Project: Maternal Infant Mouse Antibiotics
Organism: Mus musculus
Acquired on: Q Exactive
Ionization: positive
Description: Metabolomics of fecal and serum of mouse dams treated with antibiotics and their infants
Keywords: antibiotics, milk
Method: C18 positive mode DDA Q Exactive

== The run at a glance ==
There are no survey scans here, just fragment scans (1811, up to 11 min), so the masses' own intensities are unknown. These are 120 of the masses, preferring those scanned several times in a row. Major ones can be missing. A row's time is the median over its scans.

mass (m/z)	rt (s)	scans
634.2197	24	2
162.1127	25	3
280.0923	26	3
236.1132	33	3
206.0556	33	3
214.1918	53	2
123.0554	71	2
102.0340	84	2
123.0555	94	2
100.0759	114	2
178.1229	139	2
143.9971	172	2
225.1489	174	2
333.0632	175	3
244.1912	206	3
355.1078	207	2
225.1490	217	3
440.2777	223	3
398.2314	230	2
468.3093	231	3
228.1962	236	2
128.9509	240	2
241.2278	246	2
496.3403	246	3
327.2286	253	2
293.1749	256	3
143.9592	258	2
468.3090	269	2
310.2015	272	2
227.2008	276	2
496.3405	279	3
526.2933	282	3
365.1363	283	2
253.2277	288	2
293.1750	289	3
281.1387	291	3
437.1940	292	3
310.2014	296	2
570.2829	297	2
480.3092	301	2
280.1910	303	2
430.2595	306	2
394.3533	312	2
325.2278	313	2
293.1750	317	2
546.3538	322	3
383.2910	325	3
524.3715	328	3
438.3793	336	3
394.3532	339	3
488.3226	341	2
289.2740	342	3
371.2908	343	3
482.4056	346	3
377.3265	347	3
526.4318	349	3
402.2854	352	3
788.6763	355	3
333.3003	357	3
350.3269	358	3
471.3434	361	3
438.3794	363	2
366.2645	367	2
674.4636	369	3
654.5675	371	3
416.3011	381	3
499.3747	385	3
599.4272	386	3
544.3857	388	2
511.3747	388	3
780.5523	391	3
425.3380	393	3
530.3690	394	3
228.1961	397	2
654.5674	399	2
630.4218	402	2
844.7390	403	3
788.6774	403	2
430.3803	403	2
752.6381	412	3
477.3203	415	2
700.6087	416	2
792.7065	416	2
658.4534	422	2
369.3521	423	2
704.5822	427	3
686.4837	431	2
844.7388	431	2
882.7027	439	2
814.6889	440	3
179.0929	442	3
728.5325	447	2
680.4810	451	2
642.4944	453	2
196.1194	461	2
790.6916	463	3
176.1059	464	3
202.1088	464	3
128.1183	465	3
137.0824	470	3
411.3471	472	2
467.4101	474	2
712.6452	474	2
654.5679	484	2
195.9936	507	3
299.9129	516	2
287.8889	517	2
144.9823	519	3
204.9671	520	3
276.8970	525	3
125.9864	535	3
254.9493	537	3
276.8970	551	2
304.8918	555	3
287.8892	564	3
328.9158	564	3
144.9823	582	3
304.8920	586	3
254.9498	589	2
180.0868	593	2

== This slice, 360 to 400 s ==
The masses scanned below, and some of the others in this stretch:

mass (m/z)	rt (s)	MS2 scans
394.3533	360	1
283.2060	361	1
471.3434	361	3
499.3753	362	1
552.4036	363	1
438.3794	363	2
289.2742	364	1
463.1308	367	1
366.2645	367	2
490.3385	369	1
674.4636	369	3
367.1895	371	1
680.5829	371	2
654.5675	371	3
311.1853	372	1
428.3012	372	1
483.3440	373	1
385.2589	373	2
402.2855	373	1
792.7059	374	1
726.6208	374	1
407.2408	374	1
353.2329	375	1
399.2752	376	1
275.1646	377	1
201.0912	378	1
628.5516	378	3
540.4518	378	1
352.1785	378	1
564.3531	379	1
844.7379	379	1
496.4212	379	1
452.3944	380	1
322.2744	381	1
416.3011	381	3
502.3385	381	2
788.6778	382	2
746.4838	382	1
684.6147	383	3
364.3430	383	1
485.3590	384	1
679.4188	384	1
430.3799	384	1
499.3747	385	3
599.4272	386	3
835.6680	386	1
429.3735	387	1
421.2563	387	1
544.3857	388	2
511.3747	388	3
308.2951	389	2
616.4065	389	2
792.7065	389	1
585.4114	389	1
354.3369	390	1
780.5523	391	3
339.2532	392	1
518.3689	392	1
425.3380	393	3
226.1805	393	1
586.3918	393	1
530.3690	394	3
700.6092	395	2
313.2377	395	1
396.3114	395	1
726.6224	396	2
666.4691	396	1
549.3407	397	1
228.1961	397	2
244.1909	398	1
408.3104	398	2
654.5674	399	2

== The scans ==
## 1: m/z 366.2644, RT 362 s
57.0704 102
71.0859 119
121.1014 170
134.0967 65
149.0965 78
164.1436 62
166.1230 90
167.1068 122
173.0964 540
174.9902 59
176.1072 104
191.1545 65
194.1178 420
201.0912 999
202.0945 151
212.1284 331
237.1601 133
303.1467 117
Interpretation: Likely formula C21H35NO4 ([M+H]+, ion C21H36NO4+).
Assigned peaks: m/z 212.1284 C11H18NO3+ | m/z 201.0912 C13H13O2+ | m/z 194.1178 C11H16NO2+ | m/z 176.1072 C11H14NO+ | m/z 173.0964 C12H13O+ | m/z 167.1068 C10H15O2+ | m/z 166.1230 C10H16NO+ | m/z 164.1436 C11H18N+ | m/z 149.0965 C10H13O+ | m/z 134.0967 C9H12N+ | m/z 121.1014 C9H13+ | m/z 71.0859 C5H11+ | m/z 57.0704 C4H9+

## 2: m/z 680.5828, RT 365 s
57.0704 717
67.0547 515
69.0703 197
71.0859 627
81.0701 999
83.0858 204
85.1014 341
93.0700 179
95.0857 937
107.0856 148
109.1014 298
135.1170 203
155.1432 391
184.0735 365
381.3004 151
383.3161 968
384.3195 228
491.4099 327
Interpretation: Lipid: TG 38:2 (C41H74O6, [M+NH4]+).
Assigned peaks: m/z 491.4099 C31H55O4+ | m/z 383.3161 C23H43O4+ | m/z 381.3004 C23H41O4+ | m/z 155.1432 C10H19O+ | m/z 135.1170 C10H15+ | m/z 109.1014 C8H13+ | m/z 107.0856 C8H11+ | m/z 95.0857 C7H11+ | m/z 93.0700 C7H9+ | m/z 85.1014 C6H13+ | m/z 83.0858 C6H11+ | m/z 81.0701 C6H9+ | m/z 71.0859 C5H11+ | m/z 69.0703 C5H9+ | m/z 67.0547 C5H7+ | m/z 57.0704 C4H9+

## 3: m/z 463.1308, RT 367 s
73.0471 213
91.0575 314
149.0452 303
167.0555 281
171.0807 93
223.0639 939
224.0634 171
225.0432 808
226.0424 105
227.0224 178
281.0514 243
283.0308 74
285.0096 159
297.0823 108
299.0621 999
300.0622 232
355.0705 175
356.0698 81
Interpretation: No formula scored well. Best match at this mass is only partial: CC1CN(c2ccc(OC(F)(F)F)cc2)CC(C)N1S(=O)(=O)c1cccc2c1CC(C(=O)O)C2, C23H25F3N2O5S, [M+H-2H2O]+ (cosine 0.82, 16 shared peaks).

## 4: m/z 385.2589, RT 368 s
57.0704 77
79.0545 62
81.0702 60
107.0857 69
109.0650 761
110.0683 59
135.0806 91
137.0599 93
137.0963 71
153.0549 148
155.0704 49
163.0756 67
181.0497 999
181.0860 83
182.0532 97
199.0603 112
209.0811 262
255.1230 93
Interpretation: Likely formula C21H36O6 ([M+H]+, ion C21H37O6+).
Assigned peaks: m/z 255.1230 C13H19O5+ | m/z 209.0811 C11H13O4+ | m/z 199.0603 C9H11O5+ | m/z 181.0860 C10H13O3+ | m/z 181.0497 C9H9O4+ | m/z 163.0756 C10H11O2+ | m/z 155.0704 C8H11O3+ | m/z 153.0549 C8H9O3+ | m/z 137.0963 C9H13O+ | m/z 137.0599 C8H9O2+ | m/z 135.0806 C9H11O+ | m/z 109.0650 C7H9O+ | m/z 107.0857 C8H11+ | m/z 81.0702 C6H9+ | m/z 79.0545 C6H7+ | m/z 57.0704 C4H9+
Structure candidates for C21H36O6 [M+H]+, most likely first: tributyl cyclohexane-1,2,3-tricarboxylate, CCCCOC(=O)C1CCCC(C(=O)OCCCC)C1C(=O)OCCCC, p=0.05 | tributyl cyclohexane-1,2,4-tricarboxylate, CCCCOC(=O)C1CCC(C(=O)OCCCC)C(C(=O)OCCCC)C1, p=0.04 | tributyl cyclohexane-1,3,5-tricarboxylate, CCCCOC(=O)C1CC(C(=O)OCCCC)CC(C(=O)OCCCC)C1, p=0.03 | something else, p=0.88

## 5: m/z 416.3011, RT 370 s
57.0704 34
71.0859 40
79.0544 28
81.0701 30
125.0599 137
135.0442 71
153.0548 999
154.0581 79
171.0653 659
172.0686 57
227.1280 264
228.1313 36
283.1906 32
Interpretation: Composition C22H42NO6+; not identified further.
Assigned peaks: m/z 227.1280 C12H19O4+ | m/z 171.0653 C8H11O4+ | m/z 153.0548 C8H9O3+ | m/z 135.0442 C8H7O2+ | m/z 125.0599 C7H9O2+

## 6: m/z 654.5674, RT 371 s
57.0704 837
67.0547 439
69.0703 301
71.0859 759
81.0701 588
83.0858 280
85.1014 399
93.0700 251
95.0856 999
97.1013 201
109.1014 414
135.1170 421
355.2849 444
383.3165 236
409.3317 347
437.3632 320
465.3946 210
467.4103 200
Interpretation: [M+NH4]+ of TG 36:1, C39H72O6 (rule-based lipid annotation).
Assigned peaks: m/z 467.4103 C29H55O4+ | m/z 465.3946 C29H53O4+ | m/z 437.3632 C27H49O4+ | m/z 409.3317 C25H45O4+ | m/z 383.3165 C23H43O4+ | m/z 355.2849 C21H39O4+ | m/z 135.1170 C10H15+ | m/z 109.1014 C8H13+ | m/z 97.1013 C7H13+ | m/z 95.0856 C7H11+ | m/z 93.0700 C7H9+ | m/z 85.1014 C6H13+ | m/z 83.0858 C6H11+ | m/z 81.0701 C6H9+ | m/z 71.0859 C5H11+ | m/z 69.0703 C5H9+ | m/z 67.0547 C5H7+ | m/z 57.0704 C4H9+

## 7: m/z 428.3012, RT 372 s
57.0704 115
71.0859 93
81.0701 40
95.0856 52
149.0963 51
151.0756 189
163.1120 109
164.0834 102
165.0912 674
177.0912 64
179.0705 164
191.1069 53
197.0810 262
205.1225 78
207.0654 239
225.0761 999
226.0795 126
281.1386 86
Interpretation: Likely formula C23H38O6 ([M+NH4]+, ion C23H42NO6+).
Assigned peaks: m/z 225.0761 C11H13O5+ | m/z 207.0654 C11H11O4+ | m/z 205.1225 C13H17O2+ | m/z 197.0810 C10H13O4+ | m/z 191.1069 C12H15O2+ | m/z 179.0705 C10H11O3+ | m/z 177.0912 C11H13O2+ | m/z 165.0912 C10H13O2+ | m/z 164.0834 C10H12O2+• | m/z 163.1120 C11H15O+ | m/z 151.0756 C9H11O2+ | m/z 149.0963 C10H13O+ | m/z 95.0856 C7H11+ | m/z 81.0701 C6H9+ | m/z 71.0859 C5H11+ | m/z 57.0704 C4H9+

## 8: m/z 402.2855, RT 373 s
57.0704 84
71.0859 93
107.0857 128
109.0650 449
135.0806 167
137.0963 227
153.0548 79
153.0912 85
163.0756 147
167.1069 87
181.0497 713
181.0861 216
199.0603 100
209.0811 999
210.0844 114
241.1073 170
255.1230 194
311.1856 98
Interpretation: Comes out with scan 4, and the two masses fit one molecule, C21H36O6, as [M+H]+ there and [M+NH4]+ here. That would make the ion C21H40NO6+.
Assigned peaks: m/z 209.0811 C11H13O4+ | m/z 199.0603 C9H11O5+ | m/z 181.0861 C10H13O3+ | m/z 181.0497 C9H9O4+ | m/z 167.1069 C10H15O2+ | m/z 163.0756 C10H11O2+ | m/z 153.0912 C9H13O2+ | m/z 153.0548 C8H9O3+ | m/z 137.0963 C9H13O+ | m/z 135.0806 C9H11O+ | m/z 109.0650 C7H9O+ | m/z 107.0857 C8H11+ | m/z 71.0859 C5H11+ | m/z 57.0704 C4H9+

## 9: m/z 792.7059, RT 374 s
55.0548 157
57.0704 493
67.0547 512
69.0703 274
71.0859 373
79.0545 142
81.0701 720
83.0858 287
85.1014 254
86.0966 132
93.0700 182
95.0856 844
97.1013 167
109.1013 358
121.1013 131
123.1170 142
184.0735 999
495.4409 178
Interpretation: Small ions: 123.1170 C9H15+, 121.1013 C9H13+, 109.1013 C8H13+, 97.1013 C7H13+, 95.0856 C7H11+, 93.0700 C7H9+, 86.0966 C5H12N+, 85.1014 C6H13+, 83.0858 C6H11+, 81.0701 C6H9+, 79.0545 C6H7+, 71.0859 C5H11+, 69.0703 C5H9+, 67.0547 C5H7+, 57.0704 C4H9+. No formula scored well. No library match.

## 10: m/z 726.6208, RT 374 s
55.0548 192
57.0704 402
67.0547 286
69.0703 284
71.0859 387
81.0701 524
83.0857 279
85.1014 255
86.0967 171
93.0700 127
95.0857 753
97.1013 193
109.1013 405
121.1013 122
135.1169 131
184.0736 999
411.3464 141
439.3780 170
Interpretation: Small ions: 135.1169 C10H15+, 121.1013 C9H13+, 109.1013 C8H13+, 97.1013 C7H13+, 95.0857 C7H11+, 93.0700 C7H9+, 86.0967 C5H12N+, 85.1014 C6H13+, 83.0857 C6H11+, 81.0701 C6H9+, 71.0859 C5H11+, 69.0703 C5H9+, 67.0547 C5H7+, 55.0548 C4H7+. No formula scored well. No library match.

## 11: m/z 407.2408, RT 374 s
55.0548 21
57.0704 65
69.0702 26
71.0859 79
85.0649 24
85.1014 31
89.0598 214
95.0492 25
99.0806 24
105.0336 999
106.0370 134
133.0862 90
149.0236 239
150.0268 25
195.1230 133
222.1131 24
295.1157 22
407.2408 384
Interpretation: Appears at about the same time as scan 4, and the two masses fit one molecule, C21H36O6, as [M+H]+ there and [M+Na]+ here. The ion is then C21H36NaO6+.
Assigned peaks: m/z 407.2408 precursor | m/z 195.1230 C8H19O5+ | m/z 149.0236 C8H5O3+ | m/z 105.0336 C7H5O+ | m/z 71.0859 C5H11+ | m/z 57.0704 C4H9+

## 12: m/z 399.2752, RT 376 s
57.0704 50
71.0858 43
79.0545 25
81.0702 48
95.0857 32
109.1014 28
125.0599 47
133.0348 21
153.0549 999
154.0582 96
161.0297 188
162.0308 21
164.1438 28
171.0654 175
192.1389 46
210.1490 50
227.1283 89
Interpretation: Small ions: 171.0654 C8H11O4+, 153.0549 C8H9O3+, 57.0704 C4H9+. No formula scored well. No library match.

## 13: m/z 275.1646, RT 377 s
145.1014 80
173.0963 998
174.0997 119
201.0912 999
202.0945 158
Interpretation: Likely formula C17H22O3 ([M+H]+, ion C17H23O3+).
Assigned peaks: m/z 201.0912 C13H13O2+ (loss of C4H10O) | m/z 173.0963 C12H13O+ | m/z 145.1014 C11H13+

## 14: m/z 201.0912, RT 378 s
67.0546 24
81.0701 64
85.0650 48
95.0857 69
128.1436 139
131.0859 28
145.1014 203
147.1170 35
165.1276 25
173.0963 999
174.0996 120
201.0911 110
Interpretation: Composition C13H13O2+; not identified further.
Assigned peaks: m/z 201.0911 precursor | m/z 173.0963 C12H13O+ (loss of CO) | m/z 145.1014 C11H13+ (loss of C2O2) | m/z 85.0650 C5H9O+ | m/z 81.0701 C6H9+
Structure candidates, most likely first: 2-(1-oxo-3,4-dihydro-2H-naphthalen-2-yl)propanoic acid, CC(C(=O)O)C1CCc2ccccc2C1=O as [M+H-H2O]+, p=0.07 | 6,7,8,9-tetrahydrodibenzofuran-2-carbaldehyde, O=Cc1ccc2oc3c(c2c1)CCCC3 as [M+H]+, p=0.05 | something else, p=0.88

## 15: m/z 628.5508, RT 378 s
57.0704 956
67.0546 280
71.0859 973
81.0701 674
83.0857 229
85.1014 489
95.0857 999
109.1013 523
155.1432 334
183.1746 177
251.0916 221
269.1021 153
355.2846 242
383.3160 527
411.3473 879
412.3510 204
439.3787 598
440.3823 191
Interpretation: Lipid: TG 34:0 (C37H70O6, [M+NH4]+).
Assigned peaks: m/z 439.3787 C27H51O4+ | m/z 411.3473 C25H47O4+ | m/z 383.3160 C23H43O4+ | m/z 355.2846 C21H39O4+ | m/z 183.1746 C12H23O+ | m/z 155.1432 C10H19O+ | m/z 109.1013 C8H13+ | m/z 95.0857 C7H11+ | m/z 85.1014 C6H13+ | m/z 83.0857 C6H11+ | m/z 81.0701 C6H9+ | m/z 71.0859 C5H11+ | m/z 67.0546 C5H7+ | m/z 57.0704 C4H9+

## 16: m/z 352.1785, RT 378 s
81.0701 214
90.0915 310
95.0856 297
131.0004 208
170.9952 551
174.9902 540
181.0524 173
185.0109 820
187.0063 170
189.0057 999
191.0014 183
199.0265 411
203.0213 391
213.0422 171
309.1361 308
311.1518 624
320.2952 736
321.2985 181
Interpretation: Small ions: 95.0856 C7H11+, 90.0915 C4H12NO+, 81.0701 C6H9+. No formula scored well. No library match.

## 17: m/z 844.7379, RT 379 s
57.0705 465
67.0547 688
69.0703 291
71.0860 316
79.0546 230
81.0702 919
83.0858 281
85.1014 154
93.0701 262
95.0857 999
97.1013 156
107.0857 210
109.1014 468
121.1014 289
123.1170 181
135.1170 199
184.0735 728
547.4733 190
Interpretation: Small ions: 135.1170 C10H15+, 123.1170 C9H15+, 121.1014 C9H13+, 109.1014 C8H13+, 107.0857 C8H11+, 97.1013 C7H13+, 95.0857 C7H11+, 93.0701 C7H9+, 85.1014 C6H13+, 83.0858 C6H11+, 81.0702 C6H9+, 79.0546 C6H7+, 71.0860 C5H11+, 69.0703 C5H9+, 67.0547 C5H7+. No formula scored well. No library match.

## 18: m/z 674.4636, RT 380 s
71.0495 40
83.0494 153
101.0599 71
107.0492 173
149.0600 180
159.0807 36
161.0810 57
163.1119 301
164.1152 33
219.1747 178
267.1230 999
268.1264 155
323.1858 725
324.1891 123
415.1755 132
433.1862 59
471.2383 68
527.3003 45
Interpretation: Likely CC(C)(C)c1cc(CCC(=O)OCC(CO)(CO)COC(=O)CCc2cc(C(C)(C)C)c(O)c(C(C)(C)C)c2)cc(C(C)(C)C)c1O (C39H60O8, [M+NH4]+). Class: Benzene and substituted derivatives.
Assigned peaks: m/z 433.1862 C23H29O8+ | m/z 323.1858 C18H27O5+ | m/z 267.1230 C14H19O5+ | m/z 219.1747 C15H23O+ from *Cc1cc(C(C)(C)C)c(O)c(C(C)(C)C)c1 | m/z 163.1119 C11H15O+ | m/z 161.0810 C7H13O4+ | m/z 149.0600 C9H9O2+ | m/z 107.0492 C7H7O+ hydroxybenzyl | m/z 101.0599 C5H9O2+ | m/z 83.0494 C5H7O+
Structure candidates for C39H60O8 [M+NH4]+, most likely first: CC(C)(C)c1cc(CCC(=O)OCC(CO)(CO)COC(=O)CCc2cc(C(C)(C)C)c(O)c(C(C)(C)C)c2)cc(C(C)(C)C)c1O, p=0.75 | something else, p=0.25

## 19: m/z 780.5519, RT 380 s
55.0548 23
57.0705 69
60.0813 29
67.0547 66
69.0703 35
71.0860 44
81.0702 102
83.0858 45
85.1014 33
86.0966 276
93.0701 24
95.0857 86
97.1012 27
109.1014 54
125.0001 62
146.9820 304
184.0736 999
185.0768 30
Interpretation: Tentatively the lipid PC 36:5 (C44H78NO8P, [M+H]+).
Assigned peaks: m/z 184.0736 C5H15NO4P+ | m/z 125.0001 C2H6O4P+ | m/z 109.1014 C8H13+ | m/z 95.0857 C7H11+ | m/z 86.0966 C5H12N+ | m/z 83.0858 C6H11+ | m/z 81.0702 C6H9+ | m/z 71.0860 C5H11+ | m/z 67.0547 C5H7+ | m/z 57.0705 C4H9+

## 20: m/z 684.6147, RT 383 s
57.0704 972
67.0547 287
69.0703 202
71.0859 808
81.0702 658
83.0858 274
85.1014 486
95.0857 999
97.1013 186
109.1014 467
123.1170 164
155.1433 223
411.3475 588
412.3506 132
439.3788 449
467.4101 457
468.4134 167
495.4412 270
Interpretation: [M+NH4]+ of TG 38:0, C41H78O6 (rule-based lipid annotation). Only the total of carbons and double bonds is known.
Assigned peaks: m/z 495.4412 C31H59O4+ | m/z 467.4101 C29H55O4+ | m/z 439.3788 C27H51O4+ | m/z 411.3475 C25H47O4+ | m/z 155.1433 C10H19O+ | m/z 123.1170 C9H15+ | m/z 109.1014 C8H13+ | m/z 97.1013 C7H13+ | m/z 95.0857 C7H11+ | m/z 85.1014 C6H13+ | m/z 83.0858 C6H11+ | m/z 81.0702 C6H9+ | m/z 71.0859 C5H11+ | m/z 69.0703 C5H9+ | m/z 67.0547 C5H7+ | m/z 57.0704 C4H9+

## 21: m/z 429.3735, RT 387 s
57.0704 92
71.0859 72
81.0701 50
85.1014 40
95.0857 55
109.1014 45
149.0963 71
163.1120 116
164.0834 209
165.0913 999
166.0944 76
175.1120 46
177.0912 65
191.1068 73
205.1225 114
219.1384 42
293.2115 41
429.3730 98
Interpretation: Composition C29H49O2+; not identified further. Class: Prenol lipids.
Assigned peaks: m/z 429.3730 precursor | m/z 219.1384 C14H19O2+ | m/z 205.1225 C13H17O2+ | m/z 191.1068 C12H15O2+ | m/z 177.0912 C11H13O2+ | m/z 175.1120 C12H15O+ | m/z 165.0913 C10H13O2+ | m/z 164.0834 C10H12O2+• | m/z 163.1120 C11H15O+ | m/z 149.0963 C10H13O+ | m/z 109.1014 C8H13+ | m/z 95.0857 C7H11+ | m/z 85.1014 C6H13+ | m/z 81.0701 C6H9+ | m/z 71.0859 C5H11+ | m/z 57.0704 C4H9+
Structure candidates for C29H48O2 [M+H]+, most likely first: Cc1c(C)c2c(c(C)c1O)CCC(C)(C=CCC(C)CCCC(C)CCCC(C)C)O2, p=0.26 | something else, p=0.74

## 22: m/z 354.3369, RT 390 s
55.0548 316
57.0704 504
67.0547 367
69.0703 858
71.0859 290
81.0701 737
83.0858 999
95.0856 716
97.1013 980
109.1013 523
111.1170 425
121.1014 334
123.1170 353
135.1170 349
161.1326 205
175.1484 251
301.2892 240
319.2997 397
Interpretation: Composition C22H44NO2+; not identified further.
Assigned peaks: m/z 319.2997 C22H39O+ (loss of H2O + NH3) | m/z 301.2892 C22H37+ (loss of 2 H2O + NH3) | m/z 175.1484 C13H19+ | m/z 161.1326 C12H17+ | m/z 135.1170 C10H15+ | m/z 123.1170 C9H15+ | m/z 121.1014 C9H13+ | m/z 111.1170 C8H15+ | m/z 109.1013 C8H13+ | m/z 97.1013 C7H13+ | m/z 95.0856 C7H11+ | m/z 83.0858 C6H11+ | m/z 81.0701 C6H9+ | m/z 71.0859 C5H11+ | m/z 69.0703 C5H9+ | m/z 67.0547 C5H7+ | m/z 57.0704 C4H9+ | m/z 55.0548 C4H7+

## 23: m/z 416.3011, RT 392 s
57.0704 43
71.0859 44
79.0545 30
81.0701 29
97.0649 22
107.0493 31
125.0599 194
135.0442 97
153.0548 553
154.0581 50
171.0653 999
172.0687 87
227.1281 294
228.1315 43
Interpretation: Composition C22H42NO6+; not identified further. Class: Carboxylic acids and derivatives.
Assigned peaks: m/z 227.1281 C12H19O4+ | m/z 171.0653 C8H11O4+ | m/z 153.0548 C8H9O3+ | m/z 135.0442 C8H7O2+ | m/z 125.0599 C7H9O2+ | m/z 71.0859 C5H11+ | m/z 57.0704 C4H9+

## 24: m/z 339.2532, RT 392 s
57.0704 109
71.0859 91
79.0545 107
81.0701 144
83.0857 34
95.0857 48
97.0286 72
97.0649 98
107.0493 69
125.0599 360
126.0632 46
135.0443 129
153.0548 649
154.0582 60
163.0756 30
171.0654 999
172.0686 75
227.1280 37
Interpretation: Likely formula C20H34O4 ([M+H]+, ion C20H35O4+).
Assigned peaks: m/z 171.0654 C8H11O4+ | m/z 153.0548 C8H9O3+ | m/z 135.0443 C8H7O2+ | m/z 125.0599 C7H9O2+ | m/z 107.0493 C7H7O+ | m/z 97.0649 C6H9O+ | m/z 97.0286 C5H5O2+ | m/z 95.0857 C7H11+ | m/z 81.0701 C6H9+ | m/z 79.0545 C6H7+ | m/z 71.0859 C5H11+ | m/z 57.0704 C4H9+

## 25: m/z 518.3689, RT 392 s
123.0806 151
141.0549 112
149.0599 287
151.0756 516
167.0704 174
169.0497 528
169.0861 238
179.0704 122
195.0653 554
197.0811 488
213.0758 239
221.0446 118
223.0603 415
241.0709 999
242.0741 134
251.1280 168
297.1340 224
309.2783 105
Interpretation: Likely formula C27H48O8 ([M+NH4]+, ion C27H52NO8+).
Assigned peaks: m/z 309.2783 C20H37O2+ | m/z 251.1280 C14H19O4+ | m/z 241.0709 C11H13O6+ | m/z 223.0603 C11H11O5+ | m/z 221.0446 C11H9O5+ | m/z 213.0758 C10H13O5+ | m/z 197.0811 C10H13O4+ | m/z 195.0653 C10H11O4+ | m/z 179.0704 C10H11O3+ | m/z 169.0861 C9H13O3+ | m/z 169.0497 C8H9O4+ | m/z 167.0704 C9H11O3+ | m/z 151.0756 C9H11O2+ | m/z 149.0599 C9H9O2+ | m/z 141.0549 C7H9O3+ | m/z 123.0806 C8H11O+

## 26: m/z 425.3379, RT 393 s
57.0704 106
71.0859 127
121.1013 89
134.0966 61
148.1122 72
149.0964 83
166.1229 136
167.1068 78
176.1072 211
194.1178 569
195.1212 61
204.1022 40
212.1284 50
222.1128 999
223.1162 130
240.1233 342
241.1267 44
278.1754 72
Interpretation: Likely formula C24H41NO4 ([M+NH4]+, ion C24H45N2O4+).
Assigned peaks: m/z 240.1233 C12H18NO4+ | m/z 222.1128 C12H16NO3+ | m/z 212.1284 C11H18NO3+ | m/z 194.1178 C11H16NO2+ | m/z 176.1072 C11H14NO+ | m/z 167.1068 C10H15O2+ | m/z 166.1229 C10H16NO+ | m/z 149.0964 C10H13O+ | m/z 148.1122 C10H14N+ | m/z 134.0966 C9H12N+ | m/z 121.1013 C9H13+ | m/z 71.0859 C5H11+ | m/z 57.0704 C4H9+

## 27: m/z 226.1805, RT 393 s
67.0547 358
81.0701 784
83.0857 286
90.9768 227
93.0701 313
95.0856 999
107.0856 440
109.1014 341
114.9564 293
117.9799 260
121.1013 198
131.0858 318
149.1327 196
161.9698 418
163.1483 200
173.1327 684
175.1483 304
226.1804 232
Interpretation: Composition C13H24NO2+; not identified further.
Assigned peaks: m/z 226.1804 precursor | m/z 173.1327 C13H17+ (loss of 2 H2O + NH3) | m/z 163.1483 C12H19+ (loss of CH5NO2) | m/z 149.1327 C11H17+ (loss of C2H7NO2) | m/z 131.0858 C10H11+ | m/z 121.1013 C9H13+ | m/z 109.1014 C8H13+ | m/z 107.0856 C8H11+ | m/z 95.0856 C7H11+ | m/z 93.0701 C7H9+ | m/z 83.0857 C6H11+ | m/z 81.0701 C6H9+ | m/z 67.0547 C5H7+

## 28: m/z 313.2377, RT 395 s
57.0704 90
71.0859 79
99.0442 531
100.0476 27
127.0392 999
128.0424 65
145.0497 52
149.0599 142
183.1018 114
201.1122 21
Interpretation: Likely formula C18H32O4 ([M+H]+, ion C18H33O4+). Class: Fatty Acyls.
Assigned peaks: m/z 183.1018 C10H15O3+ | m/z 149.0599 C9H9O2+ | m/z 145.0497 C6H9O4+ | m/z 127.0392 C6H7O3+ | m/z 99.0442 C5H7O2+ | m/z 71.0859 C5H11+ | m/z 57.0704 C4H9+

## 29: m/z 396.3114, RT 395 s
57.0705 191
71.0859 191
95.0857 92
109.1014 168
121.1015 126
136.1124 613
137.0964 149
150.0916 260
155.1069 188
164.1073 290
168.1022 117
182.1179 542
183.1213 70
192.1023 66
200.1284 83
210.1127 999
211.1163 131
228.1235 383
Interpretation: Composition C23H42NO4+; not identified further. Class: Fatty Acyls.
Assigned peaks: m/z 228.1235 C11H18NO4+ | m/z 210.1127 C11H16NO3+ | m/z 200.1284 C10H18NO3+ | m/z 192.1023 C11H14NO2+ | m/z 182.1179 C10H16NO2+ | m/z 168.1022 C9H14NO2+ | m/z 164.1073 C10H14NO+ | m/z 155.1069 C9H15O2+ | m/z 150.0916 C9H12NO+ | m/z 137.0964 C9H13O+ | m/z 136.1124 C9H14N+ | m/z 121.1015 C9H13+ | m/z 109.1014 C8H13+ | m/z 95.0857 C7H11+ | m/z 71.0859 C5H11+ | m/z 57.0705 C4H9+

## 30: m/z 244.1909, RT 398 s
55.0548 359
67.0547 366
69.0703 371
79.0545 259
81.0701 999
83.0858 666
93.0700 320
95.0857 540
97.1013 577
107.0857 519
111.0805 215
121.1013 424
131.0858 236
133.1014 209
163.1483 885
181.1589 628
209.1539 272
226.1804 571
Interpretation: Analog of Brassylic acid (O=C(O)CCCCCCCCCCCC(=O)O); mass difference -0.9840, +HN -O. Formula C13H25NO3, [M+H]+. Probably O replaced by NH (such as acid to amide); the site is not known. The scaffold is a hypothesis.
Assigned peaks: m/z 226.1804 C13H24NO2+ (loss of H2O) | m/z 209.1539 C13H21O2+ (loss of H2O + NH3) | m/z 181.1589 C12H21O+ (loss of CH5NO2) | m/z 163.1483 C12H19+ | m/z 131.0858 C10H11+ | m/z 121.1013 C9H13+ | m/z 111.0805 C7H11O+ | m/z 107.0857 C8H11+ | m/z 97.1013 C7H13+ | m/z 95.0857 C7H11+ | m/z 93.0700 C7H9+ | m/z 83.0858 C6H11+ | m/z 81.0701 C6H9+ | m/z 79.0545 C6H7+ | m/z 69.0703 C5H9+ | m/z 67.0547 C5H7+ | m/z 55.0548 C4H7+

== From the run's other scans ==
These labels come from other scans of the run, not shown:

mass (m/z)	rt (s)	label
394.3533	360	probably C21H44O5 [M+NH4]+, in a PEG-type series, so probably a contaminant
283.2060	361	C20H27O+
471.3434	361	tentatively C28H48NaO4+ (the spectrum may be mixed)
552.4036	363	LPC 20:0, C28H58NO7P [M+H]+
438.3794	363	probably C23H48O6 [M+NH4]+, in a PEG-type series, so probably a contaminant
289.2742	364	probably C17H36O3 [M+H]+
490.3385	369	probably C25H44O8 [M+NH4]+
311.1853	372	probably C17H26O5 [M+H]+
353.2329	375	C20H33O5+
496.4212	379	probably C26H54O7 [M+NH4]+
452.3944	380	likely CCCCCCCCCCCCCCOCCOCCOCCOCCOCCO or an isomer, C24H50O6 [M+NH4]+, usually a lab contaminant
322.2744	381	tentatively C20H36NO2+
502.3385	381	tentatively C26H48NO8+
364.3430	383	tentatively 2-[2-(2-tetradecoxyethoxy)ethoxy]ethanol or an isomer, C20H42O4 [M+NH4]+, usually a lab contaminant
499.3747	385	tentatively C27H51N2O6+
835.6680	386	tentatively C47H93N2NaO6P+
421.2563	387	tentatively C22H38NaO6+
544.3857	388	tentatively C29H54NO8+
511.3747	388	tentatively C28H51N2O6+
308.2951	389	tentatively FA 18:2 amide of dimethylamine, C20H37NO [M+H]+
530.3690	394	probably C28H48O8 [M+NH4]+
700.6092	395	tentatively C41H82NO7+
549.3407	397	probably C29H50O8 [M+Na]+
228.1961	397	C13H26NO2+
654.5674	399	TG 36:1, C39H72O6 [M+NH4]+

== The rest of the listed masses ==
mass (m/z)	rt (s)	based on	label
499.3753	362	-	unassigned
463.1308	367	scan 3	unassigned
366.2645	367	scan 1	probably C21H35NO4 [M+H]+
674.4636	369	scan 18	likely CC(C)(C)c1cc(CCC(=O)OCC(CO)(CO)COC(=O)CCc2cc(C(C)(C)C)c(O)c(C(C)(C)C)c2)cc(C(C)(C)C)c1O, C39H60O8 [M+NH4]+, usually a lab contaminant
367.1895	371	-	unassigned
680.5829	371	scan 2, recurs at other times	TG 38:2, C41H74O6 [M+NH4]+ (perhaps background, or a peak's tail)
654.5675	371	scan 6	TG 36:1, C39H72O6 [M+NH4]+
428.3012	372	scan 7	probably C23H38O6 [M+NH4]+
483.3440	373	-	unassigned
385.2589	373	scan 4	probably C21H36O6 [M+H]+
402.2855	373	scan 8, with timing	probably [M+NH4]+ of the molecule that gives 385.2589 (C21H36O6)
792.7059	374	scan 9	unassigned
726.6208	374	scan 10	unassigned
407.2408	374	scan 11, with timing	probably [M+Na]+ of the molecule that gives 385.2589 (C21H36O6)
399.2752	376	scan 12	unassigned
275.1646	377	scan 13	probably C17H22O3 [M+H]+
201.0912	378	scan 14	C13H13O2+
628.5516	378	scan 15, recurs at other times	TG 34:0, C37H70O6 [M+NH4]+ (perhaps background, or a peak's tail)
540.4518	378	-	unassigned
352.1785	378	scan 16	unassigned
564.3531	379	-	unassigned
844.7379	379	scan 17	unassigned
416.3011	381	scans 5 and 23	C22H42NO6+
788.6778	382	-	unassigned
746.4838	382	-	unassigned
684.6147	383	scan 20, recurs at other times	TG 38:0, C41H78O6 [M+NH4]+ (perhaps background, or a peak's tail)
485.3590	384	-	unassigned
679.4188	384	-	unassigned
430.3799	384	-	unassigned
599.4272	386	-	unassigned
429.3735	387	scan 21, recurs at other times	C29H49O2+ (perhaps background, or a peak's tail)
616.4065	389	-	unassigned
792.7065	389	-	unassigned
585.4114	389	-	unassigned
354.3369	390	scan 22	C22H44NO2+
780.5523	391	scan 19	tentatively PC 36:5, C44H78NO8P [M+H]+
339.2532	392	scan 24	probably C20H34O4 [M+H]+
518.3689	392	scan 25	probably C27H48O8 [M+NH4]+
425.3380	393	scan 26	probably C24H41NO4 [M+NH4]+
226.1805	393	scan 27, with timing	probably [M+H-H2O]+ of the molecule that gives 244.1909 (C13H25NO3)
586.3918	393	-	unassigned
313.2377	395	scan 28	probably C18H32O4 [M+H]+
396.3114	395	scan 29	C23H42NO4+
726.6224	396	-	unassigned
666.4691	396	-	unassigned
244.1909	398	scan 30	probably C13H25NO3 [M+H]+
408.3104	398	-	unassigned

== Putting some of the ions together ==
- At 373 s, 3 masses probably come from one molecule, C21H36O6: 385.2589 [M+H]+, 407.2408 [M+Na]+ and 402.2855 [M+NH4]+.
- At 398 s, 2 masses probably come from one molecule, C13H25NO3: 244.1909 [M+H]+ and 226.1805 [M+H-H2O]+.